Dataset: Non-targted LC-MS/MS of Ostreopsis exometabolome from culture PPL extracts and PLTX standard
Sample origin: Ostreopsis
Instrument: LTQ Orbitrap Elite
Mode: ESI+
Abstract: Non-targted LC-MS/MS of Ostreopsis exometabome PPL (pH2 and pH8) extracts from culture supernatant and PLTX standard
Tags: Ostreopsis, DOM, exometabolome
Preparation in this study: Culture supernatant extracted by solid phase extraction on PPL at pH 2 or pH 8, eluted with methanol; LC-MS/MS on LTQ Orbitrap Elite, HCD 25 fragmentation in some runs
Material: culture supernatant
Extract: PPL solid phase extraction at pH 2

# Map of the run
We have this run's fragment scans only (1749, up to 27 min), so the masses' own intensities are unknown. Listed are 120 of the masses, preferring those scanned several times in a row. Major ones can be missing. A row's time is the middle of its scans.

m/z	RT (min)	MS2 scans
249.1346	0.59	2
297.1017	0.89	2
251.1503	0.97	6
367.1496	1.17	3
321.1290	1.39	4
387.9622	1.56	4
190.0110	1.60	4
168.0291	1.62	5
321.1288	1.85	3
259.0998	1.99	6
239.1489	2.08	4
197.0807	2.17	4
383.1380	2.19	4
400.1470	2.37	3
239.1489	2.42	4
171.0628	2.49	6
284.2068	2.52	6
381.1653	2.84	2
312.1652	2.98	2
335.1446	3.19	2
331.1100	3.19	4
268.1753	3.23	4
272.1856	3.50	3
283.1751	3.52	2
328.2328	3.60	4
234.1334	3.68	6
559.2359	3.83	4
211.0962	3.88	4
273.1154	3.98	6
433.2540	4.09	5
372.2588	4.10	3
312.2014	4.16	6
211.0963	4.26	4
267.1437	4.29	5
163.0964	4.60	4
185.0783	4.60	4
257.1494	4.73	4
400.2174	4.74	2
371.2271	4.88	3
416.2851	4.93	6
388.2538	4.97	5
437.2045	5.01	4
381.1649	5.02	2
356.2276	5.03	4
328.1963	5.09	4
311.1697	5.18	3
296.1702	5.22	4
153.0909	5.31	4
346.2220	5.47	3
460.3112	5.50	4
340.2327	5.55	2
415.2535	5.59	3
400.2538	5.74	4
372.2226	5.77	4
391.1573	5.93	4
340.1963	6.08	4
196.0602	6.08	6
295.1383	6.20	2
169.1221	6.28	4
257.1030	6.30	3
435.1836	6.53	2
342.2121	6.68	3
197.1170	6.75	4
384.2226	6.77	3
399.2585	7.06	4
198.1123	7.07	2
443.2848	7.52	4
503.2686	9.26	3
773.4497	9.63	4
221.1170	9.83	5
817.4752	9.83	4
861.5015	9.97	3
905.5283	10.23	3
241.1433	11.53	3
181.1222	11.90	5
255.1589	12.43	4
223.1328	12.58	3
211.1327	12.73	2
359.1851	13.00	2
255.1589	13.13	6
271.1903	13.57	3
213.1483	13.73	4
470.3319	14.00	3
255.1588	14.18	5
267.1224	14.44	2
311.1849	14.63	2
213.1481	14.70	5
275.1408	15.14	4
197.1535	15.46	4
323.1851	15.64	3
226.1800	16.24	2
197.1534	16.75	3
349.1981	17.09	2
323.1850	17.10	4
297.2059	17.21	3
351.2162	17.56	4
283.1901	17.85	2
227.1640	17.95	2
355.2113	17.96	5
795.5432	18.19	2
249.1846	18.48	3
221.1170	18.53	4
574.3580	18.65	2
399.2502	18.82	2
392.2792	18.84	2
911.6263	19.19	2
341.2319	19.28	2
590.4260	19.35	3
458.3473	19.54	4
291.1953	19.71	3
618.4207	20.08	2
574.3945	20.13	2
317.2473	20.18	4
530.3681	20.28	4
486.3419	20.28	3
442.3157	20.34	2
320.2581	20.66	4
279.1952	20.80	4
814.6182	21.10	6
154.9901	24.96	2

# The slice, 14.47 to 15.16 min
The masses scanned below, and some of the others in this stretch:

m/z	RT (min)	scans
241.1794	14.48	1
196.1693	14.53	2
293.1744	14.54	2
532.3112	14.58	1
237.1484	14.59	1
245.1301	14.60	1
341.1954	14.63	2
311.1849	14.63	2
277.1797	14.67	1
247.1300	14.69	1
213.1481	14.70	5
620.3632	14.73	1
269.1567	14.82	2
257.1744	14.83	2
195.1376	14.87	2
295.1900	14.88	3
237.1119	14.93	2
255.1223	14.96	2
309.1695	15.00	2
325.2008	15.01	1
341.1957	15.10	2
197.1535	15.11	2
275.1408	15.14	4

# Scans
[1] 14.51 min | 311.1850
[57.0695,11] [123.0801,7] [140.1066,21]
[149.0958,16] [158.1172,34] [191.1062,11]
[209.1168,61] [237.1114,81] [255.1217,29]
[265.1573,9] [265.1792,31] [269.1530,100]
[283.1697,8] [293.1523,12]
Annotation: Best ion formula, uncertain: C17H27O5+.
Annotated peaks:
  57.0695 C4H9+
  123.0801 C8H11O+
  149.0958 C10H13O+
  191.1062 C12H15O2+
  209.1168 C12H17O3+
  237.1114 C13H17O4+ loss of C4H10O
  255.1217 C13H19O5+ loss of C4H8
  265.1792 C16H25O3+ loss of CH2O2

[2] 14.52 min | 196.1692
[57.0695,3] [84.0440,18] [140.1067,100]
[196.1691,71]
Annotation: Composition C12H22NO+; not identified further.
Annotated peaks:
  84.0440 C4H6NO+
  140.1067 C8H14NO+ loss of C4H8
  196.1691 C12H22NO+ precursor

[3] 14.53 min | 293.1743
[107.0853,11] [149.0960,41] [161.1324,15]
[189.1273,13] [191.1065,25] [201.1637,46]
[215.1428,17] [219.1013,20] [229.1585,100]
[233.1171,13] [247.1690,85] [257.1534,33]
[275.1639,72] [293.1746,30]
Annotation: Ion C17H25O4+, likely [M+H]+ of C17H24O4; structure open.
Annotated peaks:
  107.0853 C8H11+
  149.0960 C10H13O+
  161.1324 C12H17+
  189.1273 C13H17O+
  191.1065 C12H15O2+
  201.1637 C15H21+ loss of C2H4O4
  215.1428 C15H19O+ loss of C2H6O3
  219.1013 C13H15O3+ loss of C4H10O
  229.1585 C16H21O+ loss of CH2O2 + H2O
  233.1171 C14H17O3+ loss of C3H8O
  247.1690 C16H23O2+ loss of CH2O2
  257.1534 C17H21O2+ loss of 2 H2O
  275.1639 C17H23O3+ loss of H2O
  293.1746 C17H25O4+ precursor

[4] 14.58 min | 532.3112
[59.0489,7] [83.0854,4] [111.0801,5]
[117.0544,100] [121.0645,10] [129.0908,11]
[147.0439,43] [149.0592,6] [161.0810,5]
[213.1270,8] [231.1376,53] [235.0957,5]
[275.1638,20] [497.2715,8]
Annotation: Ion C26H46NO10+, likely [M+NH4]+ of C26H42O10; structure open.
Annotated peaks:
  59.0489 C3H7O+
  83.0854 C6H11+
  111.0801 C7H11O+
  117.0544 C5H9O3+
  121.0645 C8H9O+
  129.0908 C7H13O2+
  147.0439 C9H7O2+
  149.0592 C9H9O2+
  161.0810 C7H13O4+
  213.1270 C15H17O+
  231.1376 C15H19O2+
  235.0957 C13H15O4+
  275.1638 C17H23O3+

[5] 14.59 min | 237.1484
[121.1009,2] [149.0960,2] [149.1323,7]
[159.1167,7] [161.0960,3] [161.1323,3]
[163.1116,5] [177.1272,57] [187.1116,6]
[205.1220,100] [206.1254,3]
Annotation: Ion C14H21O3+, likely [M+H]+ of C14H20O3; structure open.
Annotated peaks:
  149.1323 C11H17+ loss of C3H4O3
  159.1167 C12H15+ loss of C2H6O3
  163.1116 C11H15O+ loss of C3H6O2
  177.1272 C12H17O+ loss of C2H4O2
  187.1116 C13H15O+
  205.1220 C13H17O2+ loss of CH4O

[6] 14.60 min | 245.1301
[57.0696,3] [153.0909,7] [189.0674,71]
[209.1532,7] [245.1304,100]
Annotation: Best ion formula, uncertain: C13H22ClO2+.
Ranked candidates for C13H21ClO2 [M+H]+:
  0.20 tert-butyl 2-chloro-3-cyclohexylprop-2-enoate, CC(C)(C)OC(=O)C(Cl)=CC1CCCCC1
  0.05 tert-butyl 7-chloro-4-ethylhept-2-ynoate, CCC(C#CC(=O)OC(C)(C)C)CCCCl
  0.75 other
Annotated peaks:
  57.0696 C4H9+
  153.0909 C9H13O2+ loss of C4H9Cl
  189.0674 C9H14ClO2+ loss of C4H8
  209.1532 C13H21O2+ loss of HCl
  245.1304 C13H22ClO2+ precursor

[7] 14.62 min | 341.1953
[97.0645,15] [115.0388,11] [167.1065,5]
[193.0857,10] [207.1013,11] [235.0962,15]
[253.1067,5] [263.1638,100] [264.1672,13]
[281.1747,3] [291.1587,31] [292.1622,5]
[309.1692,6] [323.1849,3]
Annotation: Composition C18H29O6+; not identified further.
Annotated peaks:
  97.0645 C6H9O+
  115.0388 C5H7O3+
  167.1065 C10H15O2+
  193.0857 C11H13O3+
  207.1013 C12H15O3+
  253.1067 C13H17O5+ loss of C5H12O
  263.1638 C16H23O3+ loss of C2H6O3
  291.1587 C17H23O4+
  309.1692 C17H25O5+ loss of CH4O

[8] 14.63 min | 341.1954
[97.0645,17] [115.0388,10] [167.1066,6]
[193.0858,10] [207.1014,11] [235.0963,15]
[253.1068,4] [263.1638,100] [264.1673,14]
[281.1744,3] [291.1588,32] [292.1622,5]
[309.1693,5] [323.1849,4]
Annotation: Composition C18H29O6+; not identified further.
Annotated peaks:
  97.0645 C6H9O+
  115.0388 C5H7O3+
  167.1066 C10H15O2+
  193.0858 C11H13O3+
  207.1014 C12H15O3+
  253.1068 C13H17O5+ loss of C5H12O
  263.1638 C16H23O3+ loss of C2H6O3
  291.1588 C17H23O4+
  309.1693 C17H25O5+ loss of CH4O

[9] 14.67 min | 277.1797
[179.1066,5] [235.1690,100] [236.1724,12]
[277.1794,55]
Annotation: Ion C17H25O3+, likely [M+H]+ of C17H24O3; structure open.
Ranked candidates for C17H24O3 [M+H]+:
  0.09 (3,6-ditert-butyl-2-formylphenyl) acetate, CC(=O)Oc1c(C(C)(C)C)ccc(C(C)(C)C)c1C=O
  0.04 (2,6-ditert-butyl-4-formylphenyl) acetate, CC(=O)Oc1c(C(C)(C)C)cc(C=O)cc1C(C)(C)C
  0.03 CC(=O)OC=C1C=C(C(C)(C)C)C(=O)C(C(C)(C)C)=C1
  0.84 other
Annotated peaks:
  179.1066 C11H15O2+ loss of C6H10O
  235.1690 C15H23O2+ loss of C2H2O
  277.1794 C17H25O3+ precursor

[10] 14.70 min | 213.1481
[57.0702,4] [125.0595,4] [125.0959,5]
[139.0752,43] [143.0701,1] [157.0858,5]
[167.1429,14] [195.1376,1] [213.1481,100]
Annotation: Composition C12H21O3+; not identified further.
Annotated peaks:
  57.0702 C4H9+
  125.0595 C7H9O2+ loss of C5H12O
  125.0959 C8H13O+ loss of C4H8O2
  139.0752 C8H11O2+ loss of C4H10O
  157.0858 C8H13O3+ loss of C4H8
  167.1429 C11H19O+ loss of CH2O2
  213.1481 C12H21O3+ precursor

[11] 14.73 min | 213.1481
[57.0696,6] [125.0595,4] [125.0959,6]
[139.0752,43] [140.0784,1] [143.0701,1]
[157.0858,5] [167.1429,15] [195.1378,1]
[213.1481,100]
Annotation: Composition C12H21O3+; not identified further.
Annotated peaks:
  57.0696 C4H9+
  125.0595 C7H9O2+ loss of C5H12O
  125.0959 C8H13O+ loss of C4H8O2
  139.0752 C8H11O2+ loss of C4H10O
  157.0858 C8H13O3+ loss of C4H8
  167.1429 C11H19O+ loss of CH2O2
  213.1481 C12H21O3+ precursor

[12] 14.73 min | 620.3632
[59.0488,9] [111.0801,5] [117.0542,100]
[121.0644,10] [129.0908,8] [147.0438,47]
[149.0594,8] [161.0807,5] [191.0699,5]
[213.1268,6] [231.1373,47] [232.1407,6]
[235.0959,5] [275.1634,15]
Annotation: Ion C30H54NO12+, likely [M+NH4]+ of C30H50O12; structure open.
Annotated peaks:
  59.0488 C3H7O+
  111.0801 C7H11O+
  117.0542 C5H9O3+
  121.0644 C8H9O+
  129.0908 C7H13O2+
  147.0438 C9H7O2+
  149.0594 C9H9O2+
  161.0807 C7H13O4+
  191.0699 C11H11O3+
  213.1268 C15H17O+
  231.1373 C15H19O2+
  235.0959 C13H15O4+
  275.1634 C17H23O3+

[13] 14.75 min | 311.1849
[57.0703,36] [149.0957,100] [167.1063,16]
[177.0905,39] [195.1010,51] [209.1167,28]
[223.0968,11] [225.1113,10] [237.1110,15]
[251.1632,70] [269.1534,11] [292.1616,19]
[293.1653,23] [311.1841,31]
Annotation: Composition C17H27O5+; not identified further.
Annotated peaks:
  57.0703 C4H9+
  149.0957 C10H13O+
  167.1063 C10H15O2+
  177.0905 C11H13O2+
  195.1010 C11H15O3+
  209.1167 C12H17O3+
  223.0968 C12H15O4+ loss of C5H12O
  225.1113 C12H17O4+ loss of C5H10O
  237.1110 C13H17O4+ loss of C4H10O
  251.1632 C15H23O3+ loss of C2H4O2
  311.1841 C17H27O5+ precursor

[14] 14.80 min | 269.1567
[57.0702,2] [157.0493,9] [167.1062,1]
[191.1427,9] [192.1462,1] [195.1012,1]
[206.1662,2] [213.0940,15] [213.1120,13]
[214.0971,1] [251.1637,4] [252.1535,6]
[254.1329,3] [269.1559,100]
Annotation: Ion C15H25O2S+, likely [M+H]+ of C15H24O2S; structure open.
Ranked candidates for C15H24O2S [M+H]+:
  0.48 2,6-ditert-butyl-4-methylsulfinylphenol, CS(=O)c1cc(C(C)(C)C)c(O)c(C(C)(C)C)c1
  0.52 other
Annotated peaks:
  57.0702 C4H9+
  167.1062 C10H15O2+
  191.1427 C13H19O+ loss of C2H6OS
  206.1662 C14H22O+•
  213.0940 C11H17O2S+ loss of C4H8
  252.1535 C15H24OS+•
  254.1329 C14H22O2S+•
  269.1559 C15H25O2S+ precursor

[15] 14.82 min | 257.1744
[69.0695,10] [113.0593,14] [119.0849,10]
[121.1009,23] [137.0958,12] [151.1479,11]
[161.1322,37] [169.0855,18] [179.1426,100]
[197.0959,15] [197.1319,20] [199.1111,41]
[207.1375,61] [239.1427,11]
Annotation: A weak lead: FA 13:2;O2 methyl ester, C14H24O4, [M+H]+.
Annotated peaks:
  69.0695 C5H9+
  113.0593 C6H9O2+
  119.0849 C9H11+
  121.1009 C9H13+
  137.0958 C9H13O+
  151.1479 C11H19+
  161.1322 C12H17+
  169.0855 C9H13O3+ loss of C5H12O
  179.1426 C12H19O+ loss of C2H6O3
  207.1375 C13H19O2+

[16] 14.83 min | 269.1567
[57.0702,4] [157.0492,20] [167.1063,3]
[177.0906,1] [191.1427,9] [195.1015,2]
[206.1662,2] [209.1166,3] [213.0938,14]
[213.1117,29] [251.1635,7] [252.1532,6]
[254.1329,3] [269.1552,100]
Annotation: Ion C15H25O2S+, likely [M+H]+ of C15H24O2S; structure open.

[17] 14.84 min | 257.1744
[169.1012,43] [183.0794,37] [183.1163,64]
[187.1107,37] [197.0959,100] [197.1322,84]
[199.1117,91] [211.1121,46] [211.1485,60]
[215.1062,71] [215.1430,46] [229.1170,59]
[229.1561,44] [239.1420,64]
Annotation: Best ion formula, uncertain: C14H25O4+. This spectrum alone may not be enough to confirm it.

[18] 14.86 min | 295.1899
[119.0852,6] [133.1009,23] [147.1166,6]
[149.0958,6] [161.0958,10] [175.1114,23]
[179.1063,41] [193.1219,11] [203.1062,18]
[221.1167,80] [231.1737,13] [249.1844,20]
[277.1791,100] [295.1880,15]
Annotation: Ion C17H27O4+, likely [M+H]+ of C17H26O4; structure open.
Ranked candidates for C17H26O4 [M+H]+:
  0.15 CC(C)(C)C1=CC(O)(CCC(=O)O)C=C(C(C)(C)C)C1=O
  0.85 other
Annotated peaks:
  119.0852 C9H11+
  133.1009 C10H13+
  147.1166 C11H15+
  149.0958 C10H13O+
  161.0958 C11H13O+
  175.1114 C12H15O+
  179.1063 C11H15O2+
  193.1219 C12H17O2+
  221.1167 C13H17O3+ loss of C4H10O
  231.1737 C16H23O+ loss of CH2O2 + H2O
  249.1844 C16H25O2+ loss of CH2O2
  277.1791 C17H25O3+ loss of H2O
  295.1880 C17H27O4+ precursor

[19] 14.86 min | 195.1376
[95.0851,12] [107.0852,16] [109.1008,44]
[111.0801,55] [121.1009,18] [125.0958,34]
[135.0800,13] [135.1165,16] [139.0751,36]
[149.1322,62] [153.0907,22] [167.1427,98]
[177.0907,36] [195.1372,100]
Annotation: Composition C12H19O2+; not identified further.
Annotated peaks:
  95.0851 C7H11+
  107.0852 C8H11+ loss of C4H8O2
  109.1008 C8H13+ loss of C4H6O2
  111.0801 C7H11O+ loss of C5H8O
  121.1009 C9H13+ loss of C3H6O2
  125.0958 C8H13O+ loss of C4H6O
  135.0800 C9H11O+ loss of C3H8O
  135.1165 C10H15+ loss of C2H4O2
  139.0751 C8H11O2+ loss of C4H8
  149.1322 C11H17+ loss of CH2O2
  153.0907 C9H13O2+ loss of C3H6
  167.1427 C11H19O+ loss of CO
  195.1372 C12H19O2+ precursor

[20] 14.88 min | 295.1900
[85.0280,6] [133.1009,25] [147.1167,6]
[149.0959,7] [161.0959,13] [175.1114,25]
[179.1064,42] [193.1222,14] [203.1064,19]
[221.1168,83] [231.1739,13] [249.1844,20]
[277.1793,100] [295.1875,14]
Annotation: Ion C17H27O4+, likely [M+H]+ of C17H26O4; structure open.
Ranked candidates for C17H26O4 [M+H]+:
  0.15 CC(C)(C)C1=CC(O)(CCC(=O)O)C=C(C(C)(C)C)C1=O
  0.85 other
Annotated peaks:
  85.0280 C4H5O2+
  133.1009 C10H13+
  147.1167 C11H15+
  149.0959 C10H13O+
  161.0959 C11H13O+
  175.1114 C12H15O+
  179.1064 C11H15O2+
  193.1222 C12H17O2+
  221.1168 C13H17O3+ loss of C4H10O
  231.1739 C16H23O+ loss of CH2O2 + H2O
  249.1844 C16H25O2+ loss of CH2O2
  277.1793 C17H25O3+ loss of H2O
  295.1875 C17H27O4+ precursor

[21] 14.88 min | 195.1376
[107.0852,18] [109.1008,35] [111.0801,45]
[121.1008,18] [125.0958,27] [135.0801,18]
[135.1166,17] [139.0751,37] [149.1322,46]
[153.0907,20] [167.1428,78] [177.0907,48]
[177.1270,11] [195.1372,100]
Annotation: Ion C12H19O2+, likely [M+H]+ of C12H18O2; structure open.
Annotated peaks:
  107.0852 C8H11+ loss of C4H8O2
  109.1008 C8H13+ loss of C4H6O2
  111.0801 C7H11O+ loss of C5H8O
  121.1008 C9H13+ loss of C3H6O2
  125.0958 C8H13O+ loss of C4H6O
  135.0801 C9H11O+ loss of C3H8O
  135.1166 C10H15+ loss of C2H4O2
  139.0751 C8H11O2+ loss of C4H8
  149.1322 C11H17+ loss of CH2O2
  153.0907 C9H13O2+ loss of C3H6
  167.1428 C11H19O+ loss of CO
  177.1270 C12H17O+ loss of H2O
  195.1372 C12H19O2+ precursor

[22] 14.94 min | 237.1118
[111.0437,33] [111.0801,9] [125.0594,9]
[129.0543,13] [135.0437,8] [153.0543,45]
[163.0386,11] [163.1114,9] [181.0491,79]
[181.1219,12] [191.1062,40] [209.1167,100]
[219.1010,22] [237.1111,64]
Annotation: Composition C13H17O4+; not identified further.
Annotated peaks:
  111.0437 C6H7O2+
  111.0801 C7H11O+
  125.0594 C7H9O2+
  129.0543 C6H9O3+
  135.0437 C8H7O2+
  153.0543 C8H9O3+ loss of C5H8O
  163.0386 C9H7O3+ loss of C4H10O
  163.1114 C11H15O+ loss of C2H2O3
  181.0491 C9H9O4+ loss of C4H8
  181.1219 C11H17O2+ loss of C2O2
  191.1062 C12H15O2+ loss of CH2O2
  209.1167 C12H17O3+ loss of CO
  219.1010 C13H15O3+ loss of H2O
  237.1111 C13H17O4+ precursor

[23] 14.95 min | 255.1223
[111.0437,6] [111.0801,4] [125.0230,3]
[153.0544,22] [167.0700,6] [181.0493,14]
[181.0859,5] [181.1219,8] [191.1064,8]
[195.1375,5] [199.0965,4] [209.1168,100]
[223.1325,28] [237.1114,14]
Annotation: Ion C13H19O5+, likely [M+H]+ of C13H18O5; structure open.
Ranked candidates for C13H18O5 [M+H]+:
  0.26 CC(=O)C(CC(=O)O)C1=C(O)CC(C)(C)CC1=O
  0.22 CC1(C)CC(=O)C(=C(O)CCCC(=O)O)C(=O)C1
  0.09 CC1(C)CC2(C)CC(=O)C1C(C(=O)O)C2C(=O)O
  0.43 other
Annotated peaks:
  111.0437 C6H7O2+
  111.0801 C7H11O+
  153.0544 C8H9O3+
  167.0700 C9H11O3+ loss of C4H8O2
  181.0493 C9H9O4+ loss of C4H10O
  181.0859 C10H13O3+ loss of C3H6O2
  181.1219 C11H17O2+ loss of C2H2O3
  191.1064 C12H15O2+ loss of CH2O2 + H2O
  209.1168 C12H17O3+ loss of CH2O2
  237.1114 C13H17O4+ loss of H2O

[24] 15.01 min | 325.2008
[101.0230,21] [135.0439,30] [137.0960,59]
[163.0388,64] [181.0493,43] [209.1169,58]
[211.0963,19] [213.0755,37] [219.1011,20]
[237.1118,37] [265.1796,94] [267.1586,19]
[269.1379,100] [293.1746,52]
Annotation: Ion C18H29O5+, likely [M+H]+ of C18H28O5; structure open.
Annotated peaks:
  101.0230 C4H5O3+
  135.0439 C8H7O2+
  137.0960 C9H13O+
  163.0388 C9H7O3+
  181.0493 C9H9O4+
  209.1169 C12H17O3+
  211.0963 C11H15O4+
  213.0755 C10H13O5+
  237.1118 C13H17O4+ loss of C5H12O
  265.1796 C16H25O3+ loss of C2H4O2
  267.1586 C15H23O4+ loss of C3H6O
  269.1379 C14H21O5+ loss of C4H8
  293.1746 C17H25O4+ loss of CH4O

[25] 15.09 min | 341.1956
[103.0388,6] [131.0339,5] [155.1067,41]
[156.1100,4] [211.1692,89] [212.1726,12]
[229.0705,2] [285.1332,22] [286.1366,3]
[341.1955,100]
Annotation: Best ion formula, uncertain: C18H29O6+. This ion alone may not settle the call.
Annotated peaks:
  103.0388 C4H7O3+
  131.0339 C5H7O4+
  155.1067 C9H15O2+
  211.1692 C13H23O2+
  285.1332 C14H21O6+ loss of C4H8
  341.1955 C18H29O6+ precursor

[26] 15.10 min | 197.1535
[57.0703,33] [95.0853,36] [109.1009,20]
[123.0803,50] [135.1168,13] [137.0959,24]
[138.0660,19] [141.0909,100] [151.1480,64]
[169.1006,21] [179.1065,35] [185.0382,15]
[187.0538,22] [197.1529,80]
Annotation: Ion C12H21O2+, likely [M+H]+ of C12H20O2; structure open.
Annotated peaks:
  57.0703 C4H9+
  95.0853 C7H11+
  109.1009 C8H13+ loss of C4H8O2
  123.0803 C8H11O+ loss of C4H10O
  135.1168 C10H15+ loss of C2H6O2
  137.0959 C9H13O+ loss of C3H8O
  141.0909 C8H13O2+ loss of C4H8
  151.1480 C11H19+ loss of CH2O2
  197.1529 C12H21O2+ precursor

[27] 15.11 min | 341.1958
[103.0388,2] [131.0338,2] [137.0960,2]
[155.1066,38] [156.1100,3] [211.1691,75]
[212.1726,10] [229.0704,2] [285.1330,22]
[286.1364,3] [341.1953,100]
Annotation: Best ion formula, uncertain: C18H29O6+. This ion alone may not settle the call.
Annotated peaks:
  155.1066 C9H15O2+
  211.1691 C13H23O2+
  285.1330 C14H21O6+ loss of C4H8
  341.1953 C18H29O6+ precursor

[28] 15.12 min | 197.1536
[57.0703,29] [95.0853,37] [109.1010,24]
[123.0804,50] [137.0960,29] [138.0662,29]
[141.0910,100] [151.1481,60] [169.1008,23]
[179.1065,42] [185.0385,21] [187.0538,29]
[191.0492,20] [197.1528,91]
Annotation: Ion C12H21O2+, likely [M+H]+ of C12H20O2; structure open.
Annotated peaks:
  57.0703 C4H9+
  95.0853 C7H11+
  109.1010 C8H13+ loss of C4H8O2
  123.0804 C8H11O+ loss of C4H10O
  137.0960 C9H13O+ loss of C3H8O
  141.0910 C8H13O2+ loss of C4H8
  151.1481 C11H19+ loss of CH2O2
  197.1528 C12H21O2+ precursor

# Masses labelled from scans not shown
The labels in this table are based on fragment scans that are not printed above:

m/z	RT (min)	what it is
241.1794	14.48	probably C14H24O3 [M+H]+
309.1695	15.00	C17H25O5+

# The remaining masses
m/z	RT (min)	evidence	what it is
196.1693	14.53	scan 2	C12H22NO+
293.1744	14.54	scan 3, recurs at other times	probably C17H24O4 [M+H]+ (perhaps background, or a peak's tail)
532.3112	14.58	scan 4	probably C26H42O10 [M+NH4]+
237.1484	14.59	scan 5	probably C14H20O3 [M+H]+
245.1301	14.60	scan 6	tentatively C13H22ClO2+
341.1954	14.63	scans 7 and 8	C18H29O6+
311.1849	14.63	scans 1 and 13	tentatively C17H27O5+
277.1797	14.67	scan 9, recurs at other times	probably C17H24O3 [M+H]+ (perhaps background, or a peak's tail)
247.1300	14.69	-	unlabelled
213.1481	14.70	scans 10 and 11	C12H21O3+
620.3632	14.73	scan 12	probably C30H50O12 [M+NH4]+
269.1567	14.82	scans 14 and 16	probably C15H24O2S [M+H]+
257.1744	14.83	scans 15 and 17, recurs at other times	tentatively FA 13:2;O2 methyl ester, C14H24O4 [M+H]+ (perhaps background, or a peak's tail)
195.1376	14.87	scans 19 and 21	probably C12H18O2 [M+H]+
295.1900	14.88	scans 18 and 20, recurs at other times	probably C17H26O4 [M+H]+ (perhaps background, or a peak's tail)
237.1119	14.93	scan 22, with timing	probably [M+H-H2O]+ of the molecule that gives 255.1223 (C13H18O5)
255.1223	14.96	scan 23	probably C13H18O5 [M+H]+
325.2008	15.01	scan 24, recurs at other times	probably C18H28O5 [M+H]+ (perhaps background, or a peak's tail)
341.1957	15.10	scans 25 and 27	tentatively C18H29O6+
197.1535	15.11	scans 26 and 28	probably C12H20O2 [M+H]+
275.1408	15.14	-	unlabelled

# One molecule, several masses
- At 14.96 min, 2 masses probably come from one molecule, C13H18O5: 255.1223 [M+H]+ and 237.1119 [M+H-H2O]+.